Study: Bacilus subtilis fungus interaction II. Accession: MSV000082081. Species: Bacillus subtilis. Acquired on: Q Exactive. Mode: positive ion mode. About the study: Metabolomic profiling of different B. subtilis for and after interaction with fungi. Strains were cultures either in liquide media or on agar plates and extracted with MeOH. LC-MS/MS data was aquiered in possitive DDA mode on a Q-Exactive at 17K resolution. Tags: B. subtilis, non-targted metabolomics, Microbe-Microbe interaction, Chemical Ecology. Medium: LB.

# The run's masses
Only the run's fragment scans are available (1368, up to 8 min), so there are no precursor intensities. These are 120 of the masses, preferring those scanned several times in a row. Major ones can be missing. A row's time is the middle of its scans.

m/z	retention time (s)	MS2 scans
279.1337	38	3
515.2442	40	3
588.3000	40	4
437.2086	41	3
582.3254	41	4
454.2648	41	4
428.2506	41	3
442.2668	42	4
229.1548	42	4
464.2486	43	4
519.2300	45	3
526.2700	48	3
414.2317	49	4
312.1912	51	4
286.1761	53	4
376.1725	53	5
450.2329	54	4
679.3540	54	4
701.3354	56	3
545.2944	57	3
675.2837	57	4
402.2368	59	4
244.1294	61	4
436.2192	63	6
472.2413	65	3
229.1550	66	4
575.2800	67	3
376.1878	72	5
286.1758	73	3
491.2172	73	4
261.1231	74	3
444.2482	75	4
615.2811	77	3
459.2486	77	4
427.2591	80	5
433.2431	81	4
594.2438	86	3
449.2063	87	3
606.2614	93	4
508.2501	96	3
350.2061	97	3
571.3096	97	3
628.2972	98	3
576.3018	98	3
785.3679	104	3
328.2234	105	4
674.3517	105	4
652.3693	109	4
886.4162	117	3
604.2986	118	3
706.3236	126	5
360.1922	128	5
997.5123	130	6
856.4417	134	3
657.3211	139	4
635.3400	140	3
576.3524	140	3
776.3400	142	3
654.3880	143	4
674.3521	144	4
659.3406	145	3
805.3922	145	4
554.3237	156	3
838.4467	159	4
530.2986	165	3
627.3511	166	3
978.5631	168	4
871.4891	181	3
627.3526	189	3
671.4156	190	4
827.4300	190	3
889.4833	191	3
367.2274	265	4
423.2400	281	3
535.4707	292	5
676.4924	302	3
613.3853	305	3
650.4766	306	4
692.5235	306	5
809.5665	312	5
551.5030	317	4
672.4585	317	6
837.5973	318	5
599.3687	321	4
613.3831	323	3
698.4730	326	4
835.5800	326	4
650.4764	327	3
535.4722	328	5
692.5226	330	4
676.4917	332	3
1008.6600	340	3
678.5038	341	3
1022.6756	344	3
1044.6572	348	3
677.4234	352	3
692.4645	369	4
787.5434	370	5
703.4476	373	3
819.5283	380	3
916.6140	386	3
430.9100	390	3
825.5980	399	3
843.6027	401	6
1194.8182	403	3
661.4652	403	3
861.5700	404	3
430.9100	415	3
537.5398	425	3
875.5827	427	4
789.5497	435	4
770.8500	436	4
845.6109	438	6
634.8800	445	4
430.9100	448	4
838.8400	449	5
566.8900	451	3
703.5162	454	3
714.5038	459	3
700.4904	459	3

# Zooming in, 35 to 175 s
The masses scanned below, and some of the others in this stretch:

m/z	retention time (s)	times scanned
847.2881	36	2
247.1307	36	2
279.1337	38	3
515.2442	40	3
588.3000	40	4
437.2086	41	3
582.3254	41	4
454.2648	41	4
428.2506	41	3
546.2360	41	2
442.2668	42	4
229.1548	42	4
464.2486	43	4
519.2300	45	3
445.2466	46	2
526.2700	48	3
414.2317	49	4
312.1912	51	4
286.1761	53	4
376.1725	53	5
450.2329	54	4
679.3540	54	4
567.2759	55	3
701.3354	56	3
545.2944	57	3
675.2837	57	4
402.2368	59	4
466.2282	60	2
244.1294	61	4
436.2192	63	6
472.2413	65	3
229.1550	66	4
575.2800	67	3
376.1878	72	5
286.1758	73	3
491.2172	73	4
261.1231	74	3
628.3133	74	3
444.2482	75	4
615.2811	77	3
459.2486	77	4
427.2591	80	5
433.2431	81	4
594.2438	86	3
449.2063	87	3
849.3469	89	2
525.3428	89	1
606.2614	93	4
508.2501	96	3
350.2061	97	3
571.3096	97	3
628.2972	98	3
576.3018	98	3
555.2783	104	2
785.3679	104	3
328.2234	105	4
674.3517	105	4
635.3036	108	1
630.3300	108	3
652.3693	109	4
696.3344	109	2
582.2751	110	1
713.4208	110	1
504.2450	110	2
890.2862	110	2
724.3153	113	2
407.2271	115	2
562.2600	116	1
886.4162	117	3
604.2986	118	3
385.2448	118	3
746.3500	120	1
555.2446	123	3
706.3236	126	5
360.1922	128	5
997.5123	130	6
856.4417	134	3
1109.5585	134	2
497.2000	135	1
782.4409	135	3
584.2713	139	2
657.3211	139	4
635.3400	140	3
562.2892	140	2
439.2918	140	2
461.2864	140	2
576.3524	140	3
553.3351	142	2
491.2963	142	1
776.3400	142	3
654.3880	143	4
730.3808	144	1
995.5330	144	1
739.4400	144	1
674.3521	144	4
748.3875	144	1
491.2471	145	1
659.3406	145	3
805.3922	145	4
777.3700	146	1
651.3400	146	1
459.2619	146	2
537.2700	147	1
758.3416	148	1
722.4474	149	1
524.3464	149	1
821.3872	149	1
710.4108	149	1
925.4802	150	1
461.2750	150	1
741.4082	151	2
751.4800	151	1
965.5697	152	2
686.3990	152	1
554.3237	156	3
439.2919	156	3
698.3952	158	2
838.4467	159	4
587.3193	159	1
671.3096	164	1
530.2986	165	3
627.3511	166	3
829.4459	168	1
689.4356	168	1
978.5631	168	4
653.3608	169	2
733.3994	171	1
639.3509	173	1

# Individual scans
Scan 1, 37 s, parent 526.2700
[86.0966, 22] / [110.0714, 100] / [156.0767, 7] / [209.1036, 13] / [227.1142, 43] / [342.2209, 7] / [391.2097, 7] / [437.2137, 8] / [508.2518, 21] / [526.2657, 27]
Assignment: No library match. Ranked ion formulas (unconfirmed): C24H40N5O6S+ 0.13. Low-mass fragments fit 156.0767 C6H10N3O2+, 110.0714 C5H8N3+, 86.0966 C5H12N+.

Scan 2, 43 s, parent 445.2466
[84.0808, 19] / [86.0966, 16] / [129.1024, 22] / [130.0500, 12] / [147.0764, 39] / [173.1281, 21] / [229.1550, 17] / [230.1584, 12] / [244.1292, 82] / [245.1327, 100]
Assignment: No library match. No formula scored well. Low-mass fragments fit 147.0764 C5H11N2O3+, 130.0500 C5H8NO3+, 129.1024 C6H13N2O+, 86.0966 C5H12N+, 84.0808 C5H10N+.

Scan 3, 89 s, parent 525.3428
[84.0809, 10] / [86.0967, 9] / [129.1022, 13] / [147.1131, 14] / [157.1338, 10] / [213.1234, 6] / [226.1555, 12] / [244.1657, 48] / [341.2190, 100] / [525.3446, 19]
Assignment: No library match. No formula scored well. Low-mass fragments fit 157.1338 C8H17N2O+, 147.1131 C6H15N2O2+, 129.1022 C6H13N2O+, 86.0967 C5H12N+, 84.0809 C5H10N+.

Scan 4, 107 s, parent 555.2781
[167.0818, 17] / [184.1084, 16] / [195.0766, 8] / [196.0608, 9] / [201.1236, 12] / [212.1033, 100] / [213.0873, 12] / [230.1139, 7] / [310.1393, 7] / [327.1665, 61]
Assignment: C24H39N6O9+; most likely C24H38N6O9 as [M+H]+. No structure assigned. Class: Polypeptides.
Peaks:
  327.1665 = C14H23N4O5+
  310.1393 = C14H20N3O5+
  230.1139 = C9H16N3O4+
  213.0873 = C9H13N2O4+
  212.1033 = C9H14N3O3+
  201.1236 = C9H17N2O3+
  196.0608 = C9H10NO4+
  195.0766 = C9H11N2O3+
  184.1084 = C8H14N3O2+
  167.0818 = C8H11N2O2+
Chance of each structure for C24H38N6O9 [M+H]+:
  0.07 CCC(C)C(NC(=O)C(N)CC(=O)O)C(=O)N1CCCC1C(=O)NC(CC(N)=O)C(=O)N1CCCC1C(=O)O (in silico)
  0.03 CC(C)CC(NC(=O)C(N)CC(=O)O)C(=O)N1CCCC1C(=O)NC(CC(N)=O)C(=O)N1CCCC1C(=O)O (in silico)
  0.90 other

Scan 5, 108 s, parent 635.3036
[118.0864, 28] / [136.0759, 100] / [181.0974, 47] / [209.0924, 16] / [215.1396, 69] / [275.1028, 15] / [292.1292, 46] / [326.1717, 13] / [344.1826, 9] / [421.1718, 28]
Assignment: C29H43N6O10+; most likely C29H42N6O10 as [M+H]+. No structure assigned.
Peaks:
  421.1718 = C19H25N4O7+
  344.1826 = C15H26N3O6+
  326.1717 = C15H24N3O5+
  292.1292 = C14H18N3O4+
  275.1028 = C14H15N2O4+
  215.1396 = C10H19N2O3+
  209.0924 = C10H13N2O3+
  181.0974 = C9H13N2O2+
  136.0759 = C8H10NO+
  118.0864 = C5H12NO2+
Chance of each structure for C29H42N6O10 [M+H]+:
  0.23 CC(C)C(NC(=O)C1CCCN1C(=O)C(CCC(=O)O)NC(=O)C(CCC(N)=O)NC(=O)C(N)Cc1ccc(O)cc1)C(=O)O (in silico)
  0.77 other

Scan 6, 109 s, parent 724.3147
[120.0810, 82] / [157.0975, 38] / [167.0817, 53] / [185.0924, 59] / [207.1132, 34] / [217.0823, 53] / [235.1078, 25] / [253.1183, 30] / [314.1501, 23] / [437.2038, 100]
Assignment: C31H46N7O13+; most likely C31H45N7O13 as [M+H]+. No structure assigned.
Peaks:
  437.2038 = C20H29N4O7+
  314.1501 = C17H20N3O3+
  253.1183 = C12H17N2O4+
  235.1078 = C12H15N2O3+
  217.0823 = C8H13N2O5+
  207.1132 = C11H15N2O2+
  185.0924 = C8H13N2O3+
  167.0817 = C8H11N2O2+
  157.0975 = C7H13N2O2+
  120.0810 = C8H10N+

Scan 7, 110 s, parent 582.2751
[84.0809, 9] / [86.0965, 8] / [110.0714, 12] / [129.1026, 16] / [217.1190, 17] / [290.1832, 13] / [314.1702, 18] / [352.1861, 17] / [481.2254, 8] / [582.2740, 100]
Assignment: C24H41N5NaO10+; most likely C24H41N5O10 as [M+Na]+. No structure assigned. Class: Polypeptides.
Peaks:
  582.2740 = C24H41N5NaO10+ precursor
  290.1832 = C11H24N5O4+
  217.1190 = C9H17N2O4+
  129.1026 = C6H13N2O+
  110.0714 = C5H8N3+
  86.0965 = C5H12N+
  84.0809 = C5H10N+

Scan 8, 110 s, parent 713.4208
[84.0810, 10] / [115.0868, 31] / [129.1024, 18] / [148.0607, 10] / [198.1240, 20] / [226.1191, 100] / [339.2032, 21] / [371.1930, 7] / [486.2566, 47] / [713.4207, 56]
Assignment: C32H57N8O10+; most likely C32H56N8O10 as [M+H]+. No structure assigned. Class: Carboxylic acids and derivatives.
Peaks:
  713.4207 = C32H57N8O10+ precursor
  486.2566 = C21H36N5O8+
  371.1930 = C16H27N4O6+
  339.2032 = C16H27N4O4+
  226.1191 = C10H16N3O3+
  198.1240 = C9H16N3O2+
  148.0607 = C5H10NO4+
  129.1024 = C6H13N2O+
  115.0868 = C5H11N2O+
  84.0810 = C5H10N+

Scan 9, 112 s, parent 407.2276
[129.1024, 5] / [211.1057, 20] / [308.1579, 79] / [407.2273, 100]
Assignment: C18H32N4NaO5+; most likely C18H32N4O5 as [M+Na]+. No structure assigned.
Peaks:
  407.2273 = C18H32N4NaO5+ precursor
  308.1579 = C13H23N3NaO4+ loss of C5H9NO
  211.1057 = C8H16N2NaO3+
  129.1024 = C6H13N2O+
Chance of each structure for C18H32N4O5 [M+Na]+:
  0.12 CCC(C)C(N)C(=O)NCC(=O)N1CCCC1C(=O)NC(C(=O)O)C(C)C (in silico)
  0.12 CC(C)CC(N)C(=O)NCC(=O)N1CCCC1C(=O)NC(C(=O)O)C(C)C (in silico)
  0.76 other

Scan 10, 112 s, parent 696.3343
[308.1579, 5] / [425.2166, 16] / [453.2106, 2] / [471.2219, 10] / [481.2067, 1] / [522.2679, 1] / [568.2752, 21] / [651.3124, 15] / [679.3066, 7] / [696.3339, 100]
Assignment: C32H47N7NaO9+; most likely C32H47N7O9 as [M+Na]+. No structure assigned.
Peaks:
  696.3339 = C32H47N7NaO9+ precursor
  679.3066 = C32H44N6NaO9+ loss of NH3
  651.3124 = C31H44N6NaO8+ loss of CH3NO
  568.2752 = C27H39N5NaO7+
  481.2067 = C23H30N4NaO6+
  308.1579 = C13H23N3NaO4+
Chance of each structure for C32H47N7O9 [M+Na]+:
  0.43 CC(N)C(=O)NC(C(=O)N1CCCC1C(=O)NC(Cc1ccc(O)cc1)C(=O)N1CCCC1C(=O)NC(CCC(N)=O)C(=O)O)C(C)C
  0.05 CC(=O)NCCCCC(N)C(=O)N1CCCC1C(=O)NC(Cc1ccc(O)cc1)C(=O)N1CCCC1C(=O)NC(CCC(N)=O)C(=O)O (in silico)
  0.52 other

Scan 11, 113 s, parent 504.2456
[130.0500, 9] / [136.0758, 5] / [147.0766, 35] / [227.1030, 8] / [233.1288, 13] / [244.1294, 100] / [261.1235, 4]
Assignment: Composition C24H34N5O7+; not identified further.
Peaks:
  261.1235 = C14H17N2O3+
  244.1294 = C10H18N3O4+
  233.1288 = C13H17N2O2+
  227.1030 = C10H15N2O4+
  147.0766 = C5H11N2O3+
  136.0758 = C8H10NO+
  130.0500 = C5H8NO3+

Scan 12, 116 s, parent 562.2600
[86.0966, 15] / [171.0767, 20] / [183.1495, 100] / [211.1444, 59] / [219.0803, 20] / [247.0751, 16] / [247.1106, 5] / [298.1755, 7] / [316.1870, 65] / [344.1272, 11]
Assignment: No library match. No formula scored well. Low-mass fragments fit 171.0767 C7H11N2O3+, 86.0966 C5H12N+.

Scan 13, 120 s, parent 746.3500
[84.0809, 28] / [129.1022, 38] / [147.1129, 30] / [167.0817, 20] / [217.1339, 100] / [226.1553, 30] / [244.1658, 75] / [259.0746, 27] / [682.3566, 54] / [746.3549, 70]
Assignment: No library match. Ranked ion formulas (unconfirmed): C37H52N3O13+ 0.18. Low-mass fragments fit 167.0817 C8H11N2O2+, 147.1129 C6H15N2O2+, 129.1022 C6H13N2O+, 84.0809 C5H10N+.

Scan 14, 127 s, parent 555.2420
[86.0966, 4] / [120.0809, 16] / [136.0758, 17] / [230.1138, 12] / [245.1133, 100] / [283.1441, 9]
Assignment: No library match. No formula scored well. Low-mass fragments fit 136.0758 C8H10NO+, 120.0809 C8H10N+.

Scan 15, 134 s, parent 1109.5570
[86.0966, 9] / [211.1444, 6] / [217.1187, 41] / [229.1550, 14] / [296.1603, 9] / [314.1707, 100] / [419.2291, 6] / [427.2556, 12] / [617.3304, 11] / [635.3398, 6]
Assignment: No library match. No formula scored well. Low-mass fragments fit 86.0966 C5H12N+.

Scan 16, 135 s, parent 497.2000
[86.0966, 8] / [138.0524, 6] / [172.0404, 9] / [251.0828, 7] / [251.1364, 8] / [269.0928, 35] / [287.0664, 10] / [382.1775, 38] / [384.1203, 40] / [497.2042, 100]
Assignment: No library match. No formula scored well. Low-mass fragments fit 86.0966 C5H12N+.

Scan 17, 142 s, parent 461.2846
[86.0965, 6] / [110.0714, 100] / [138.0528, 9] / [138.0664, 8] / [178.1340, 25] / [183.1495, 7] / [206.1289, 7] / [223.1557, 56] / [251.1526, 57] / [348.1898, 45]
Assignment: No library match. No formula scored well. Low-mass fragments fit 138.0664 C6H8N3O+, 110.0714 C5H8N3+, 86.0965 C5H12N+.

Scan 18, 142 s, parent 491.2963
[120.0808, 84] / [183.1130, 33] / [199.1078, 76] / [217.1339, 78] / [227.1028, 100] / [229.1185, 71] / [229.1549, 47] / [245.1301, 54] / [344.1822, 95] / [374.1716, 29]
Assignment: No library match. No formula scored well. Low-mass fragments fit 120.0808 C8H10N+.

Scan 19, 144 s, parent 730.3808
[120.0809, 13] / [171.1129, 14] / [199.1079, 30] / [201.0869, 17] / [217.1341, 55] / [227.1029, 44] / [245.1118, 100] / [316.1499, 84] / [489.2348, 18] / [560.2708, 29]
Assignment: C35H52N7O10+; most likely C35H51N7O10 as [M+H]+. No structure assigned.
Peaks:
  560.2708 = C27H38N5O8+
  489.2348 = C24H33N4O7+
  316.1499 = C13H22N3O6+
  245.1118 = C8H15N5O4+•
  227.1029 = C10H15N2O4+
  217.1341 = C13H17N2O+
  201.0869 = C8H13N2O4+
  199.1079 = C9H15N2O3+
  171.1129 = C8H15N2O2+
  120.0809 = C8H10N+

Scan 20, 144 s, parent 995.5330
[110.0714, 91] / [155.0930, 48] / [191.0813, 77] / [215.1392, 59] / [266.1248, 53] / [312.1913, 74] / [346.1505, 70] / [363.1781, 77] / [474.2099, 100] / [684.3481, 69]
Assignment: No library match. No formula scored well. Low-mass fragments fit 155.0930 C6H11N4O+, 110.0714 C5H8N3+.

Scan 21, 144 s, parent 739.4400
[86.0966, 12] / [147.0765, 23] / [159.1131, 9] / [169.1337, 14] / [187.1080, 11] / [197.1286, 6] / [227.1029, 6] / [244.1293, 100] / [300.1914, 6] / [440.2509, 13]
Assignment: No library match. No formula scored well. Low-mass fragments fit 169.1337 C9H17N2O+, 159.1131 C7H15N2O2+, 147.0765 C5H11N2O3+, 86.0966 C5H12N+.

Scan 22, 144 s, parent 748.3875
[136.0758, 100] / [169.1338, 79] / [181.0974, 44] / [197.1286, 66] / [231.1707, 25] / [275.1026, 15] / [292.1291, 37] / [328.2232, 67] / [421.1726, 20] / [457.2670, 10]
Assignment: Tentatively CC(C)CC(NC(=O)C(NC(=O)C1CCCN1C(=O)C(CCC(=O)O)NC(=O)C(CCC(N)=O)NC(=O)C(N)Cc1ccc(O)cc1)C(C)C)C(=O)O or a related isomer (C35H53N7O11, [M+H]+). Class: Carboxylic acids and derivatives.
Peaks:
  457.2670 = C21H37N4O7+
  421.1726 = C19H25N4O7+
  328.2232 = C16H30N3O4+
  292.1291 = C14H18N3O4+
  275.1026 = C14H15N2O4+
  231.1707 = C11H23N2O3+
  197.1286 = C10H17N2O2+
  181.0974 = C9H13N2O2+
  169.1338 = C9H17N2O+
  136.0758 = C8H10NO+
Chance of each structure for C35H53N7O11 [M+H]+:
  0.37 CC(C)CC(NC(=O)C(NC(=O)C1CCCN1C(=O)C(CCC(=O)O)NC(=O)C(CCC(N)=O)NC(=O)C(N)Cc1ccc(O)cc1)C(C)C)C(=O)O
  0.63 other

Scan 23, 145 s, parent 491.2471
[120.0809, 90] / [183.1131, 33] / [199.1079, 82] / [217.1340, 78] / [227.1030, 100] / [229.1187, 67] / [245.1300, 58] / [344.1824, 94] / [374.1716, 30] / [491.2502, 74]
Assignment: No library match. No formula scored well. Low-mass fragments fit 120.0809 C8H10N+.

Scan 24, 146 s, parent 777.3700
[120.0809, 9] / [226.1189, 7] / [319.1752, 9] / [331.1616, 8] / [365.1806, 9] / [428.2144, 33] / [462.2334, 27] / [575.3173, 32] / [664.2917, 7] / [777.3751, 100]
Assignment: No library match. No formula scored well. Low-mass fragments fit 120.0809 C8H10N+.

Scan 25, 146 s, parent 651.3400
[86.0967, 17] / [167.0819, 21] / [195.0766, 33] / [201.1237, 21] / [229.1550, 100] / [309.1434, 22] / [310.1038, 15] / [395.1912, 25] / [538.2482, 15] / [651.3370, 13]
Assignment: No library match. No formula scored well. Low-mass fragments fit 167.0819 C8H11N2O2+, 86.0967 C5H12N+.

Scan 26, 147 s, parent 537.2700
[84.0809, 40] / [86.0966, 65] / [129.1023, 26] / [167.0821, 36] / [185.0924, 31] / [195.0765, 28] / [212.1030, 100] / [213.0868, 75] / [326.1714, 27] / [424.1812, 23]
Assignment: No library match. Ranked ion formulas (unconfirmed): C29H37N4O6+ 0.10. Low-mass fragments fit 167.0821 C8H11N2O2+, 129.1023 C6H13N2O+, 86.0966 C5H12N+, 84.0809 C5H10N+.

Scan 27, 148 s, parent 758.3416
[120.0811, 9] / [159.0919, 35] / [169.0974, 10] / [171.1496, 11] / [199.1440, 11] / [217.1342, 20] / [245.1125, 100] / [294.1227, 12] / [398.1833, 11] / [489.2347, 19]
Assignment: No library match. Ranked ion formulas (unconfirmed): C41H52N5O5S2+ 0.15. Low-mass fragments fit 171.1496 C9H19N2O+, 169.0974 C8H13N2O2+, 159.0919 C10H11N2+, 120.0811 C8H10N+.

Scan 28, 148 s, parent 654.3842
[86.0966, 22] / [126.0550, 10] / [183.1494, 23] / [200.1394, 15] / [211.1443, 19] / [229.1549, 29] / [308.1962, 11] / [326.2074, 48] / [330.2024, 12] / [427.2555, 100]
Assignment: Tentatively CCC(C)C(NC(=O)C(N)CC(N)=O)C(=O)N1CCCC1C(=O)N1CCCC1C(=O)NC(CC(C)C)C(=O)NC(C(=O)O)C(C)O or a related isomer (C30H51N7O9, [M+H]+). Class: Polypeptides.
Peaks:
  427.2555 = C20H35N4O6+
  330.2024 = C15H28N3O5+
  326.2074 = C16H28N3O4+
  308.1962 = C14H24N6O2+•
  229.1549 = C11H21N2O3+
  211.1443 = C11H19N2O2+
  200.1394 = C9H18N3O2+
  183.1494 = C10H19N2O+
  126.0550 = C6H8NO2+
  86.0966 = C5H12N+
Chance of each structure for C30H51N7O9 [M+H]+:
  0.17 CCC(C)C(NC(=O)C(N)CC(N)=O)C(=O)N1CCCC1C(=O)N1CCCC1C(=O)NC(CC(C)C)C(=O)NC(C(=O)O)C(C)O
  0.06 CC(C)CC(NC(=O)C1CCCN1C(=O)C1CCCN1C(=O)C(CC(C)C)NC(=O)C(N)CC(N)=O)C(=O)NC(C(=O)O)C(C)O
  0.77 other

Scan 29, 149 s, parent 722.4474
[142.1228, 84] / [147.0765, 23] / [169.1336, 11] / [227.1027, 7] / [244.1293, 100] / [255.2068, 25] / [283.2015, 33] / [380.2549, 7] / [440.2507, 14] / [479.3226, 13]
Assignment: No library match. No formula scored well. Low-mass fragments fit 169.1336 C9H17N2O+, 147.0765 C5H11N2O3+, 142.1228 C8H16NO+.

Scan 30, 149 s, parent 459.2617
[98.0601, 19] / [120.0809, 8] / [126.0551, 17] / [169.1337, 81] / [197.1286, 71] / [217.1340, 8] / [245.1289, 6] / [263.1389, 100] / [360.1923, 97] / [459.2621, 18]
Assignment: C24H35N4O5+; most likely C24H34N4O5 as [M+H]+. No structure assigned.
Peaks:
  459.2621 = C24H35N4O5+ precursor
  360.1923 = C19H26N3O4+ loss of C5H9NO
  263.1389 = C14H19N2O3+
  245.1289 = C14H17N2O2+
  217.1340 = C13H17N2O+
  197.1286 = C10H17N2O2+
  169.1337 = C9H17N2O+
  126.0551 = C6H8NO2+
  120.0809 = C8H10N+
  98.0601 = C5H8NO+
Chance of each structure for C24H34N4O5 [M+H]+:
  0.21 CC(C)C(N)C(=O)N1CCCC1C(=O)N1CCCC1C(=O)NC(Cc1ccccc1)C(=O)O (in silico)
  0.79 other

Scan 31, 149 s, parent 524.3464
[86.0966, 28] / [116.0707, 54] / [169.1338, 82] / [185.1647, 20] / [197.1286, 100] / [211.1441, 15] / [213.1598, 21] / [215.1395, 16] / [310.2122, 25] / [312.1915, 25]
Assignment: Tentatively CC(C)CC(NC(=O)C(N)C(C)C)C(=O)N1CCCC1C(=O)NC(C(=O)N1CCCC1C(=O)O)C(C)C or a related isomer (C26H45N5O6, [M+H]+). Class: Polypeptides.
Peaks:
  312.1915 = C15H26N3O4+
  310.2122 = C16H28N3O3+
  215.1395 = C10H19N2O3+
  213.1598 = C11H21N2O2+
  211.1441 = C11H19N2O2+
  197.1286 = C10H17N2O2+
  185.1647 = C10H21N2O+
  169.1338 = C9H17N2O+
  116.0707 = C5H10NO2+
  86.0966 = C5H12N+

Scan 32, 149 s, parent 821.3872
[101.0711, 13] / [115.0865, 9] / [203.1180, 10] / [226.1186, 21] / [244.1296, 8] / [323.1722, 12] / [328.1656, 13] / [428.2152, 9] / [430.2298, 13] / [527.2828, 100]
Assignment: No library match. No formula scored well. Low-mass fragments fit 115.0865 C5H11N2O+, 101.0711 C4H9N2O+.

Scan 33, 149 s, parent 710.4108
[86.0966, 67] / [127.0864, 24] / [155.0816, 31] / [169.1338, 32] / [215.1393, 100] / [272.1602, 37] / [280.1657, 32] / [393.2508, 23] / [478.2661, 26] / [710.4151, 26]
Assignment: Tentatively CC(C)CC(NC(=O)C(NC(=O)C1CCCN1C(=O)C(N)CCC(=O)O)C(C)C)C(=O)NCC(=O)N1CCCC1C(=O)NC(C(=O)O)C(C)C or a related isomer (C33H55N7O10, [M+H]+).
Peaks:
  710.4151 = C33H56N7O10+ precursor
  393.2508 = C20H33N4O4+
  280.1657 = C14H22N3O3+
  272.1602 = C12H22N3O4+
  215.1393 = C10H19N2O3+
  169.1338 = C9H17N2O+
  155.0816 = C7H11N2O2+
  127.0864 = C6H11N2O+
  86.0966 = C5H12N+

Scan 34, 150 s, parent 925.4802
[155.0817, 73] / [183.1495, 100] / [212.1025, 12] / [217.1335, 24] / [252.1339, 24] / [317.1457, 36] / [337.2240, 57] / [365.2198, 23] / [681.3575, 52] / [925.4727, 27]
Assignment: Tentative composition C44H65N10O12+.
Peaks:
  925.4727 = C44H65N10O12+ precursor
  681.3575 = C30H49N8O10+
  337.2240 = C17H29N4O3+
  317.1457 = C12H21N4O6+
  252.1339 = C12H18N3O3+
  217.1335 = C13H17N2O+
  212.1025 = C9H14N3O3+
  183.1495 = C10H19N2O+
  155.0817 = C7H11N2O2+

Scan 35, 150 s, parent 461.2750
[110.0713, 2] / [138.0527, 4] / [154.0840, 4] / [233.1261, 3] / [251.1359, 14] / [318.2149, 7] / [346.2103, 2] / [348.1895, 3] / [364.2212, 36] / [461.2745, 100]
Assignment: C22H38N4NaO5+; most likely C22H38N4O5 as [M+Na]+. No structure assigned.
Peaks:
  461.2745 = C22H38N4NaO5+ precursor
  364.2212 = C17H31N3NaO4+ loss of C5H7NO
  348.1895 = C16H27N3NaO4+
  346.2103 = C17H29N3NaO3+
  318.2149 = C16H29N3NaO2+
  251.1359 = C8H19N4O5+
  233.1261 = C11H18N2NaO2+
  154.0840 = C6H13NNaO2+
  138.0527 = C5H9NNaO2+
  110.0713 = C5H8N3+
Chance of each structure for C22H38N4O5 [M+Na]+:
  0.07 CC(C)CC(N)C(=O)N1CCCC1C(=O)NC(CC(C)C)C(=O)N1CCCC1C(=O)O (in silico)
  0.05 CCC(C)C(NC(=O)C1CCCN1C(=O)C(N)CC(C)C)C(=O)N1CCCC1C(=O)O (in silico)
  0.03 CCC(C)C(N)C(=O)N1CCCC1C(=O)NC(CC(C)C)C(=O)N1CCCC1C(=O)O (in silico)
  0.85 other

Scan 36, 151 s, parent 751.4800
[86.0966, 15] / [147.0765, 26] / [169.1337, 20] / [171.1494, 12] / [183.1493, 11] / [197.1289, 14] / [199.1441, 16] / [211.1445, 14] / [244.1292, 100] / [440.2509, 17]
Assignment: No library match. No formula scored well. Low-mass fragments fit 171.1494 C9H19N2O+, 169.1337 C9H17N2O+, 147.0765 C5H11N2O3+, 86.0966 C5H12N+.

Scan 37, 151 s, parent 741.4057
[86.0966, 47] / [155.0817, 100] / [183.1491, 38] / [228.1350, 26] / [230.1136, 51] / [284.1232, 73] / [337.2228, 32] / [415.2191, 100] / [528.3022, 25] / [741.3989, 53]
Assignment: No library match. No formula scored well. Low-mass fragments fit 155.0817 C7H11N2O2+, 86.0966 C5H12N+.

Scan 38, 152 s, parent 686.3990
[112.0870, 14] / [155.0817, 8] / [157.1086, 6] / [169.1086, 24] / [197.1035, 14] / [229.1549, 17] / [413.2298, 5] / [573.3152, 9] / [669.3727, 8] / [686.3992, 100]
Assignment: Tentatively CCC(C)C(NC(=O)C1CCCN1C(=O)C(Cc1ccccc1)NC(=O)C1CCCN1C(=O)CNC(=O)C(N)CCCNC(=N)N)C(=O)O or a related isomer (C33H51N9O7, [M+H]+). Class: Polypeptides.
Peaks:
  686.3992 = C33H52N9O7+ precursor
  669.3727 = C33H49N8O7+ loss of NH3
  573.3152 = C27H41N8O6+
  229.1549 = C11H21N2O3+
  197.1035 = C8H13N4O2+
  169.1086 = C7H13N4O+
  157.1086 = C6H13N4O+
  155.0817 = C7H11N2O2+
  112.0870 = C5H10N3+

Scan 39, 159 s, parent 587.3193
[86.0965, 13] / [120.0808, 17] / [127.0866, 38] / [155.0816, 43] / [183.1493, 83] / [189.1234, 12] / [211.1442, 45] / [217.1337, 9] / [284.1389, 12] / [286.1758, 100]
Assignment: C29H43N6O7+; most likely C29H42N6O7 as [M+H]+. No structure assigned. Class: Polypeptides.
Peaks:
  286.1758 = C13H24N3O4+
  284.1389 = C16H18N3O2+
  217.1337 = C13H17N2O+
  211.1442 = C11H19N2O2+
  189.1234 = C8H17N2O3+
  183.1493 = C10H19N2O+
  155.0816 = C7H11N2O2+
  127.0866 = C6H11N2O+
  120.0808 = C8H10N+
  86.0965 = C5H12N+
Chance of each structure for C29H42N6O7 [M+H]+:
  0.13 CC(C)CC(NC(=O)C1CCCN1C(=O)C(Cc1ccccc1)NC(=O)C1CCCN1C(=O)CN)C(=O)NCC(=O)O (in silico)
  0.06 CCC(C)C(NC(=O)C1CCCN1C(=O)C(Cc1ccccc1)NC(=O)C1CCCN1C(=O)CN)C(=O)NCC(=O)O (in silico)
  0.81 other

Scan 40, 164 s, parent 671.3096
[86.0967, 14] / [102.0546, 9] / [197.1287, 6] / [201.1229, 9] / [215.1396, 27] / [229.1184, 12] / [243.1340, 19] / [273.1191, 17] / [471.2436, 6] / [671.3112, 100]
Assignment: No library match. No formula scored well. Low-mass fragments fit 102.0546 C4H8NO2+, 86.0967 C5H12N+.

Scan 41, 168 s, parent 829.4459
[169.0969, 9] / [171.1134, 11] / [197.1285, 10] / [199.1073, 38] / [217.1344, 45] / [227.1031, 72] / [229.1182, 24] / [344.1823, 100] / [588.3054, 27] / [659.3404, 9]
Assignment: C40H61N8O11+; most likely C40H60N8O11 as [M+H]+. No structure assigned. Class: Polypeptides.
Peaks:
  659.3404 = C32H47N6O9+
  344.1823 = C15H26N3O6+
  229.1182 = C10H17N2O4+
  227.1031 = C10H15N2O4+
  217.1344 = C13H17N2O+
  199.1073 = C9H15N2O3+
  197.1285 = C10H17N2O2+
  171.1134 = C8H15N2O2+
  169.0969 = C8H13N2O2+

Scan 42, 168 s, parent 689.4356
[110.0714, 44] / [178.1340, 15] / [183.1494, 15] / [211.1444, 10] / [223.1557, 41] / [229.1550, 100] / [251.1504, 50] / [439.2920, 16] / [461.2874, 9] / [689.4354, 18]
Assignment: Tentatively CC(C)CC(N)C(=O)NC(Cc1cnc[nH]1)C(=O)NC(CC(C)C)C(=O)N1CCCC1C(=O)NC(CC(C)C)C(=O)N1CCCC1C(=O)O or a related isomer (C34H56N8O7, [M+H]+). Class: Polypeptides.
Peaks:
  689.4354 = C34H57N8O7+ precursor
  461.2874 = C23H37N6O4+
  439.2920 = C22H39N4O5+
  251.1504 = C12H19N4O2+
  229.1550 = C11H21N2O3+
  223.1557 = C11H19N4O+
  211.1444 = C11H19N2O2+
  183.1494 = C10H19N2O+
  178.1340 = C10H16N3+
  110.0714 = C5H8N3+
Chance of each structure for C34H56N8O7 [M+H]+:
  0.37 CC(C)CC(N)C(=O)NC(Cc1cnc[nH]1)C(=O)NC(CC(C)C)C(=O)N1CCCC1C(=O)NC(CC(C)C)C(=O)N1CCCC1C(=O)O
  0.63 other

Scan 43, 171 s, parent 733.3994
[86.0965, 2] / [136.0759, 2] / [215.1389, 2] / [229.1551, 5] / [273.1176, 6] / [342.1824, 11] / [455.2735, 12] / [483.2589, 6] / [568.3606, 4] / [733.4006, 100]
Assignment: Comes out with scan 42, and the two masses fit one molecule, C34H56N8O7, as [M+H]+ there and [M+2Na-H]+ here. From this scan alone: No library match. No formula scored well. Low-mass fragments fit 136.0759 C8H10NO+, 86.0965 C5H12N+.

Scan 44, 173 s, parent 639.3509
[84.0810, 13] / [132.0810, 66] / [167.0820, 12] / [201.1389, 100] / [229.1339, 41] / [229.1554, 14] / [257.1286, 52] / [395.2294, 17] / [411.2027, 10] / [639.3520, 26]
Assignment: C33H47N6O7+; most likely C33H46N6O7 as [M+H]+. No structure assigned.
Peaks:
  639.3520 = C33H47N6O7+ precursor
  411.2027 = C22H27N4O4+
  395.2294 = C19H31N4O5+
  257.1286 = C15H17N2O2+
  229.1554 = C11H21N2O3+
  229.1339 = C14H17N2O+
  201.1389 = C13H17N2+
  167.0820 = C8H11N2O2+
  132.0810 = C9H10N+
  84.0810 = C5H10N+

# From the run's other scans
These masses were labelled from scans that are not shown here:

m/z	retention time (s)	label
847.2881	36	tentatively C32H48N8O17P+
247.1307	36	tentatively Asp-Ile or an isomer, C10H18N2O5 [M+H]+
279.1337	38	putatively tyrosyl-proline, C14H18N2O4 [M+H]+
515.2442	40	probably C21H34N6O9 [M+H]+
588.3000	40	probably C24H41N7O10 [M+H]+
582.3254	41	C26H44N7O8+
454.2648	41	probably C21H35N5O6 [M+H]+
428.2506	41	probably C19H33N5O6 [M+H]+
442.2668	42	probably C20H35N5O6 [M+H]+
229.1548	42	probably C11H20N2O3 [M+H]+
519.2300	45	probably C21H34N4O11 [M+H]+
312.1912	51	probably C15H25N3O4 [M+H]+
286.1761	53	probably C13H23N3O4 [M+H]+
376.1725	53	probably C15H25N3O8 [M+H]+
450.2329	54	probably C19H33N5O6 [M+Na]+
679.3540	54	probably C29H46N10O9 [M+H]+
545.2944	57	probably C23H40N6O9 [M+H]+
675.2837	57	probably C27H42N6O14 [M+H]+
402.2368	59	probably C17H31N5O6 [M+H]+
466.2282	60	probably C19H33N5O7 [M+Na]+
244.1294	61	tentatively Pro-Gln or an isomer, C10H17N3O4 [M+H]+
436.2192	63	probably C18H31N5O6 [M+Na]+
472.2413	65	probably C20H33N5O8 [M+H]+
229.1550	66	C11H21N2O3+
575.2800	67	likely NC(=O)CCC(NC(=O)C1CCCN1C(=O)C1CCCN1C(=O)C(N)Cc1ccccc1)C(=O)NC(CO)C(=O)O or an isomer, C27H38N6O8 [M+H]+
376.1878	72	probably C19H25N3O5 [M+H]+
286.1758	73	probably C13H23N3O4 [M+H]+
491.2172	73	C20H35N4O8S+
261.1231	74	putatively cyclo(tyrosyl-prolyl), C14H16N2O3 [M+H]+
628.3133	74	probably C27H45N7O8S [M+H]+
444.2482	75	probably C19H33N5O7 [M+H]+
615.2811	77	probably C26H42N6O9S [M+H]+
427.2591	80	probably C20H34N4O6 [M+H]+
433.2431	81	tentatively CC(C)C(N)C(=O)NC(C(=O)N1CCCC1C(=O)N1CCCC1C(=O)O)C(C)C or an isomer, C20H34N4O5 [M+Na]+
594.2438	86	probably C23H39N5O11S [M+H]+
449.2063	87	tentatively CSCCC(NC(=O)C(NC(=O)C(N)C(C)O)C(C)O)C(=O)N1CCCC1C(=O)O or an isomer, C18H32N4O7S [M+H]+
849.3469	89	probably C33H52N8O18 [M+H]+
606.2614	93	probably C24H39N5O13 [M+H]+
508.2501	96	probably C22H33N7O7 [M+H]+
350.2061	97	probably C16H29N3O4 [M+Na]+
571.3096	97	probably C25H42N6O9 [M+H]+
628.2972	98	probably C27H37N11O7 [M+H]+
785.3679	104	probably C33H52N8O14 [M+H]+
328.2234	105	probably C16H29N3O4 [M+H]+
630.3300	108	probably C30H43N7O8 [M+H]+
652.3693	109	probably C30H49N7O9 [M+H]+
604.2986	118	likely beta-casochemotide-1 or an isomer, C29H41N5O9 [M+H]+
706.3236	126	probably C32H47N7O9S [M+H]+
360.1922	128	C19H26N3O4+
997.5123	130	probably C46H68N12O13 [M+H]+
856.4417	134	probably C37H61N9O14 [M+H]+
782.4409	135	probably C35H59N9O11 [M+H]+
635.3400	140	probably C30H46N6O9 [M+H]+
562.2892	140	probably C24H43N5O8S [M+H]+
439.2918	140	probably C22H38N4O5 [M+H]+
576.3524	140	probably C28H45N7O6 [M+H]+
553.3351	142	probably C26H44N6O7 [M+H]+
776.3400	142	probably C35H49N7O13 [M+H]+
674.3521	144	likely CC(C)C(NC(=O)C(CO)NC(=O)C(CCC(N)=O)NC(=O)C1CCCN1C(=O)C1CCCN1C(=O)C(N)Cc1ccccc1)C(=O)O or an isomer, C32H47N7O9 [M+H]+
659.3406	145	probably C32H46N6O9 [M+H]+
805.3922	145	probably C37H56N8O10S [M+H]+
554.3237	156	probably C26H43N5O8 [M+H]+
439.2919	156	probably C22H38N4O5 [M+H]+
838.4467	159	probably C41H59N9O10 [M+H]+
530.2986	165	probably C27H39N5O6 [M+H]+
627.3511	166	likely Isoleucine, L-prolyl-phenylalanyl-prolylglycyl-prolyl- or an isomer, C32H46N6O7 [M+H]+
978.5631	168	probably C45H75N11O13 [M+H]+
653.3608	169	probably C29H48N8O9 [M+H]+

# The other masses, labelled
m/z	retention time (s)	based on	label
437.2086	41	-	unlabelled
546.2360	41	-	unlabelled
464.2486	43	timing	probably [M+Na]+ of the molecule that gives 442.2668 (C20H35N5O6)
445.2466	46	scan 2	unlabelled
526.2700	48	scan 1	unlabelled
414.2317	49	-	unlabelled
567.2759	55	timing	probably [M+Na]+ of the molecule that gives 545.2944 (C23H40N6O9)
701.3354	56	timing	probably [M+Na]+ of the molecule that gives 679.3540 (C29H46N10O9)
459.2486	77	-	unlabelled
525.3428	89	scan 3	unlabelled
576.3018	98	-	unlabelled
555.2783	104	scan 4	probably C24H38N6O9 [M+H]+
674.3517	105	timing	probably [M+H]+ of the molecule that gives 696.3344 (C32H47N7O9)
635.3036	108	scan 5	probably C29H42N6O10 [M+H]+
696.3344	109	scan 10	probably C32H47N7O9 [M+Na]+
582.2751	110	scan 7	probably C24H41N5O10 [M+Na]+
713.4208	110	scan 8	probably C32H56N8O10 [M+H]+
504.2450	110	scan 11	C24H34N5O7+
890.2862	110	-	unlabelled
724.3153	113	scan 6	probably C31H45N7O13 [M+H]+
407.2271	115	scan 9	probably C18H32N4O5 [M+Na]+
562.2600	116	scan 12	unlabelled
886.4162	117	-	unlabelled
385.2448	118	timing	probably [M+H]+ of the molecule that gives 407.2271 (C18H32N4O5)
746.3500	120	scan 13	unlabelled
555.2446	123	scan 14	unlabelled
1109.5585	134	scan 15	unlabelled
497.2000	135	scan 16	unlabelled
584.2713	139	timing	probably [M+Na]+ of the molecule that gives 562.2892 (C24H43N5O8S)
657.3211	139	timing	probably [M+Na]+ of the molecule that gives 635.3400 (C30H46N6O9)
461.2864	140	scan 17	unlabelled
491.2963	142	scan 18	unlabelled
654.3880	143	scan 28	tentatively CCC(C)C(NC(=O)C(N)CC(N)=O)C(=O)N1CCCC1C(=O)N1CCCC1C(=O)NC(CC(C)C)C(=O)NC(C(=O)O)C(C)O or an isomer, C30H51N7O9 [M+H]+
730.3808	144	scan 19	probably C35H51N7O10 [M+H]+
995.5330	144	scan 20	unlabelled
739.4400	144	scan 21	unlabelled
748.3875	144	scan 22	tentatively CC(C)CC(NC(=O)C(NC(=O)C1CCCN1C(=O)C(CCC(=O)O)NC(=O)C(CCC(N)=O)NC(=O)C(N)Cc1ccc(O)cc1)C(C)C)C(=O)O or an isomer, C35H53N7O11 [M+H]+
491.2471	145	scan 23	unlabelled
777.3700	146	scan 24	unlabelled
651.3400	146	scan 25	unlabelled
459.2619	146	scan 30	probably C24H34N4O5 [M+H]+
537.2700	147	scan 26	unlabelled
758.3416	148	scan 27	unlabelled
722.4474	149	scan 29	unlabelled
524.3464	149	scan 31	tentatively CC(C)CC(NC(=O)C(N)C(C)C)C(=O)N1CCCC1C(=O)NC(C(=O)N1CCCC1C(=O)O)C(C)C or an isomer, C26H45N5O6 [M+H]+
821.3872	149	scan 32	unlabelled
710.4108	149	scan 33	tentatively CC(C)CC(NC(=O)C(NC(=O)C1CCCN1C(=O)C(N)CCC(=O)O)C(C)C)C(=O)NCC(=O)N1CCCC1C(=O)NC(C(=O)O)C(C)C or an isomer, C33H55N7O10 [M+H]+
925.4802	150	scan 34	tentatively C44H65N10O12+
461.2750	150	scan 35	probably C22H38N4O5 [M+Na]+
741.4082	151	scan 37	unlabelled
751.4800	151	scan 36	unlabelled
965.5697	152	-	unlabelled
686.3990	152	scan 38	tentatively CCC(C)C(NC(=O)C1CCCN1C(=O)C(Cc1ccccc1)NC(=O)C1CCCN1C(=O)CNC(=O)C(N)CCCNC(=N)N)C(=O)O or an isomer, C33H51N9O7 [M+H]+
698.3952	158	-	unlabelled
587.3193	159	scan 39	probably C29H42N6O7 [M+H]+
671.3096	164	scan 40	unlabelled
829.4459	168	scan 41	probably C40H60N8O11 [M+H]+
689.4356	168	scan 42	tentatively CC(C)CC(N)C(=O)NC(Cc1cnc[nH]1)C(=O)NC(CC(C)C)C(=O)N1CCCC1C(=O)NC(CC(C)C)C(=O)N1CCCC1C(=O)O or an isomer, C34H56N8O7 [M+H]+
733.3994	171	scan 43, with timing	probably [M+2Na-H]+ of the molecule that gives 689.4356 (C34H56N8O7)
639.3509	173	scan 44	probably C33H46N6O7 [M+H]+

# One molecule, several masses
- At 42 s, 2 masses probably come from one molecule, C20H35N5O6: 442.2668 [M+H]+ and 464.2486 [M+Na]+.
- At 54 s, 2 masses probably come from one molecule, C29H46N10O9: 679.3540 [M+H]+ and 701.3354 [M+Na]+.
- At 57 s, 2 masses probably come from one molecule, C23H40N6O9: 545.2944 [M+H]+ and 567.2759 [M+Na]+.
- At 109 s, 2 masses probably come from one molecule, C32H47N7O9: 696.3344 [M+Na]+ and 674.3517 [M+H]+.
- At 115 s, 2 masses probably come from one molecule, C18H32N4O5: 407.2271 [M+Na]+ and 385.2448 [M+H]+.
- At 140 s, 2 masses probably come from one molecule, C30H46N6O9: 635.3400 [M+H]+ and 657.3211 [M+Na]+.
- At 140 s, 2 masses probably come from one molecule, C24H43N5O8S: 562.2892 [M+H]+ and 584.2713 [M+Na]+.
- At 168 s, 2 masses probably come from one molecule, tentatively CC(C)CC(N)C(=O)NC(Cc1cnc[nH]1)C(=O)NC(CC(C)C)C(=O)N1CCCC1C(=O)NC(CC(C)C)C(=O)N1CCCC1C(=O)O or an isomer (C34H56N8O7): 689.4356 [M+H]+ and 733.3994 [M+2Na-H]+.